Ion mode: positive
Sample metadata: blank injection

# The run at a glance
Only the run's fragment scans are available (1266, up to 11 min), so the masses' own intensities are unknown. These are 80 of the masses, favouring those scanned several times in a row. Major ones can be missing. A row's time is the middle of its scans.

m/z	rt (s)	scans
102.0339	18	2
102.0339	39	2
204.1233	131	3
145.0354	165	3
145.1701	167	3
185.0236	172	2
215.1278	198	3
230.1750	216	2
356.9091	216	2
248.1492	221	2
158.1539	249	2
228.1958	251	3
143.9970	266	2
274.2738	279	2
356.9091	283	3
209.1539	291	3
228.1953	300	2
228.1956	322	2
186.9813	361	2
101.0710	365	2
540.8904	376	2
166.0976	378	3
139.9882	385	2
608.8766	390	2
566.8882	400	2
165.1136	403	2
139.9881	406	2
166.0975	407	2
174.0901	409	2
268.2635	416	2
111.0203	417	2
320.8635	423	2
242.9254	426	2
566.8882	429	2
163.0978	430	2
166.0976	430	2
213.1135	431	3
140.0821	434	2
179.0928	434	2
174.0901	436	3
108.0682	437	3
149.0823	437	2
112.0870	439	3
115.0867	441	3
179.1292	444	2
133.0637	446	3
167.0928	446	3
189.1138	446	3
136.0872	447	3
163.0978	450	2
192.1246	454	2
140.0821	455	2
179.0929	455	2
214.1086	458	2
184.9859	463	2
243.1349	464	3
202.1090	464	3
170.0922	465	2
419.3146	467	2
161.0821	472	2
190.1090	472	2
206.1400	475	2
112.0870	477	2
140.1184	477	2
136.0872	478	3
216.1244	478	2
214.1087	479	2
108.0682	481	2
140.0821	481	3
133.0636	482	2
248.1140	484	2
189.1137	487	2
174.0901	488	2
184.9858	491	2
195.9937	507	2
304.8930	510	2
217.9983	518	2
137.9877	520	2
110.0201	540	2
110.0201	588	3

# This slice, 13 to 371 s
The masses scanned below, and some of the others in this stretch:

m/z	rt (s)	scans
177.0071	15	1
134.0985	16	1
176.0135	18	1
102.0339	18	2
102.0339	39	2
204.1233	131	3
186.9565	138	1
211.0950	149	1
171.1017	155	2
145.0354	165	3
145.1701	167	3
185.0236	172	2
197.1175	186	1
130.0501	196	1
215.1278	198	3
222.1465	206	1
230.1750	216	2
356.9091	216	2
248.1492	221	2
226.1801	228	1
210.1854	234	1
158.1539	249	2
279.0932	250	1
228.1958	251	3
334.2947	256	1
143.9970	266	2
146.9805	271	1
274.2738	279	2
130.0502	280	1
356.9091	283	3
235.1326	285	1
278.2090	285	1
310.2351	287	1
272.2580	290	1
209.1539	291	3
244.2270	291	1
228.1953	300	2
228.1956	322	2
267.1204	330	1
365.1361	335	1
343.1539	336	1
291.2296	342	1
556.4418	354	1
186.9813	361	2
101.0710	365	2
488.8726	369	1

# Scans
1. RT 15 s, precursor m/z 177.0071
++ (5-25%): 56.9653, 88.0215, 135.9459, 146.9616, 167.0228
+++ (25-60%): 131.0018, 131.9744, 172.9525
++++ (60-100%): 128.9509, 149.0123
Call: Probably not a sample metabolite as such: calcium adduct ion, CaC4H9O5+. This scan alone may not settle the call. (p = 0.90)

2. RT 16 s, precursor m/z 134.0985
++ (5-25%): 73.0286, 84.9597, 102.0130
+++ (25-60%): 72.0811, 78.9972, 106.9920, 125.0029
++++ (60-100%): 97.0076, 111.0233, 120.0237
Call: Small ions: 72.0811 C4H10N+.

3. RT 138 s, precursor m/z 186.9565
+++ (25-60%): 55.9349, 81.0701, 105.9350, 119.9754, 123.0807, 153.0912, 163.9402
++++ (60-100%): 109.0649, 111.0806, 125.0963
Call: No confident match or formula.

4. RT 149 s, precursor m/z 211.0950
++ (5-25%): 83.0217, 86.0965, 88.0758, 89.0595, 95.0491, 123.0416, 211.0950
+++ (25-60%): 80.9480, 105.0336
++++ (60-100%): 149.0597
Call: Small ions: 95.0491 C6H7O+, 89.0595 C4H9O2+, 88.0758 C4H10NO+.

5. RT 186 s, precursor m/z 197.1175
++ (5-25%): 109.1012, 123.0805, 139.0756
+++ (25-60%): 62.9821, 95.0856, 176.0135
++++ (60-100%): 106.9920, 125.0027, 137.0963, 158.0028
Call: Composition C11H17O3+; not identified further. This scan alone may not settle the call. Much of the strong signal is not assigned to this ion.

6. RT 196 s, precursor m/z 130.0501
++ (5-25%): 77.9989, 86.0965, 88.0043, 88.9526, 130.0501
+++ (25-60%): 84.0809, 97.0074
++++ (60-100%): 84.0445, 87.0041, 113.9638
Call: Likely formula C5H7NO3 ([M+H]+, ion C5H8NO3+). Much of the strong signal is not assigned to this ion.

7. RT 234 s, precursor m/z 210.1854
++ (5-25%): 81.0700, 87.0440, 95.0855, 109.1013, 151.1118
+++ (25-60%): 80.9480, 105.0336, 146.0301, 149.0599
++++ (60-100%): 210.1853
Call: Composition C13H24NO+; not identified further. This scan alone may not settle the call.

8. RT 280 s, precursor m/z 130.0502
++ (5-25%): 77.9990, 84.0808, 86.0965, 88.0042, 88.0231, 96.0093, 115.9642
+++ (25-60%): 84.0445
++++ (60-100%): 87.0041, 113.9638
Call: Composition C5H8NO3+; not identified further. This scan alone may not settle the call. Much of the strong signal is not assigned to this ion.

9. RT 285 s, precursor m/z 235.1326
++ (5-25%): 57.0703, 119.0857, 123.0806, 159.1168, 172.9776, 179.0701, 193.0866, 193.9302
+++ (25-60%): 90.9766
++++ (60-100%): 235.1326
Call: Composition C14H19O3+; not identified further. This scan alone may not settle the call.

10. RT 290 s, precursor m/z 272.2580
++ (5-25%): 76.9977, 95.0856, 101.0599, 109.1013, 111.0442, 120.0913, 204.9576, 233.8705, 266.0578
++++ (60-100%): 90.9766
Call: Tentative composition C16H34NO2+. Much of the strong signal is not assigned to this ion.

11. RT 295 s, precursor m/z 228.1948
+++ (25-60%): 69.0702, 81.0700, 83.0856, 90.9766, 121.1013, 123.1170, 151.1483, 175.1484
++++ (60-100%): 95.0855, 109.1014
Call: Tentative composition C13H26NO2+. This scan alone may not settle the call. (p = 0.74).
Annotated peaks:
  69.0702 = C5H9+
  81.0700 = C6H9+
  83.0856 = C6H11+
  95.0855 = C7H11+
  109.1014 = C8H13+
  121.1013 = C9H13+
  123.1170 = C9H15+
  151.1483 = C11H19+
  175.1484 = C13H19+

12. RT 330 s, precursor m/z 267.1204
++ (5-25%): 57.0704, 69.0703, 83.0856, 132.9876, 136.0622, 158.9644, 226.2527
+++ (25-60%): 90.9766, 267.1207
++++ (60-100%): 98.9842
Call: Tentative composition C12H20NaO5+. This spectrum alone may not be enough to confirm it. (p = 0.63).
Annotated peaks:
  57.0704 = C4H9+
  69.0703 = C5H9+
  83.0856 = C6H11+
  267.1207 = C12H20NaO5+ (precursor)

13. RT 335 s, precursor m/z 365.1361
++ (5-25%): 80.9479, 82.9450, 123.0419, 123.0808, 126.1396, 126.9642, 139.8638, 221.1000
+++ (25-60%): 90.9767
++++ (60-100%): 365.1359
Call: Tentative composition C20H22NaO5+. This ion alone may not settle the call.

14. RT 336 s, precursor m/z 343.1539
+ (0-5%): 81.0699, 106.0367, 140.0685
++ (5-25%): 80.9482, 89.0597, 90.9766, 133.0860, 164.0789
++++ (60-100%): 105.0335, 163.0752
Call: [M+H]+ of C20H22O5; best candidate, uncertain: Di(propylene glycol) dibenzoate, CC(COCC(C)OC(=O)c1ccccc1)OC(=O)c1ccccc1. (p = 0.59).
Chance of each structure for C20H22O5 [M+H]+:
  Di(propylene glycol) dibenzoate, CC(COCC(C)OC(=O)c1ccccc1)OC(=O)c1ccccc1 59%
  2-(2-benzoyloxypropoxy)propyl benzoate, CC(COC(=O)c1ccccc1)OCC(C)OC(=O)c1ccccc1 11%
  3-(3-benzoyloxypropoxy)propyl benzoate, O=C(OCCCOCCCOC(=O)c1ccccc1)c1ccccc1 10%
  2-(1-benzoyloxypropan-2-yloxy)propyl benzoate, CC(COC(=O)c1ccccc1)OC(C)COC(=O)c1ccccc1 9%
  none of these 11%
Annotated peaks:
  105.0335 = C7H5O+
  163.0752 = C10H11O2+

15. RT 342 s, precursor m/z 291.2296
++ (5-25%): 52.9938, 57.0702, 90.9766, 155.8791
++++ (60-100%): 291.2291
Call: Composition C17H32NaO2+; not identified further. This ion alone may not settle the call.

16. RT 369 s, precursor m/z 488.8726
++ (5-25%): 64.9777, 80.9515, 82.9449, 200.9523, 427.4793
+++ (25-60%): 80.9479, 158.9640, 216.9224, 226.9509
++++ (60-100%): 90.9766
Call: Reads as inorganic or metal-containing ion. (p = 0.80)

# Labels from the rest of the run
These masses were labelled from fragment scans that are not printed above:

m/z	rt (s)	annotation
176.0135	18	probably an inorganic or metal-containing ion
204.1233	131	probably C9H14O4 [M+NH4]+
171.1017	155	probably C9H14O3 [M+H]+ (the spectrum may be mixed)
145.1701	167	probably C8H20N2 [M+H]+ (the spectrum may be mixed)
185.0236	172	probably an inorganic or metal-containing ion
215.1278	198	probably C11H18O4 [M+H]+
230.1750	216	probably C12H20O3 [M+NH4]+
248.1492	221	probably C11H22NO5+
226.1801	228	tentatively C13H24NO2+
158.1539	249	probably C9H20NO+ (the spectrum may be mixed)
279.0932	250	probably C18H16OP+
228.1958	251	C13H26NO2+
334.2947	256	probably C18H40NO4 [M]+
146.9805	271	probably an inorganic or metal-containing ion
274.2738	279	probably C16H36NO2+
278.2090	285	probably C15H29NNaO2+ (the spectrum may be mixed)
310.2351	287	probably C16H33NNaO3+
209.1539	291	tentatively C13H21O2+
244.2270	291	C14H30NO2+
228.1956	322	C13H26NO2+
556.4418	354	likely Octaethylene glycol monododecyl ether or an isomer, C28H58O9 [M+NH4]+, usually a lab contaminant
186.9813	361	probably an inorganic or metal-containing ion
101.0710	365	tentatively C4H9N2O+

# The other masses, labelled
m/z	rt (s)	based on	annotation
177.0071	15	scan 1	probably a calcium adduct ion
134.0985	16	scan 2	unknown
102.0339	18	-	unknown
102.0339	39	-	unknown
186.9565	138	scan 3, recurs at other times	unknown (perhaps background, or a peak's tail)
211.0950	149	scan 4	unknown
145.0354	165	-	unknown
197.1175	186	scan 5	probably C11H17O3+ (the spectrum may be mixed)
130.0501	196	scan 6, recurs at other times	probably C5H7NO3 [M+H]+ (the spectrum may be mixed) (perhaps background, or a peak's tail)
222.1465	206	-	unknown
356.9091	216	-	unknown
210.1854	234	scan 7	probably C13H24NO+
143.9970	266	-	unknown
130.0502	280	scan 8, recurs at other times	probably C5H8NO3+ (the spectrum may be mixed) (perhaps background, or a peak's tail)
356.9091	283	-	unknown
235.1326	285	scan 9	probably C14H19O3+
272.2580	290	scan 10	tentatively C16H34NO2+ (the spectrum may be mixed)
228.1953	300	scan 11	tentatively C13H26NO2+
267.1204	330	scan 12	tentatively C12H20NaO5+
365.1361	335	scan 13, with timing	probably [M+Na]+ of the molecule that gives 343.1539 (tentatively Di(propylene glycol) dibenzoate), usually a lab contaminant
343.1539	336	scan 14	tentatively Di(propylene glycol) dibenzoate, C20H22O5 [M+H]+, usually a lab contaminant
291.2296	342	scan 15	probably C17H32NaO2+
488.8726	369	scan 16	probably an inorganic or metal-containing ion

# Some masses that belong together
- At 336 s, 2 masses probably come from one molecule, tentatively Di(propylene glycol) dibenzoate (C20H22O5), usually a lab contaminant: 343.1539 [M+H]+ and 365.1361 [M+Na]+.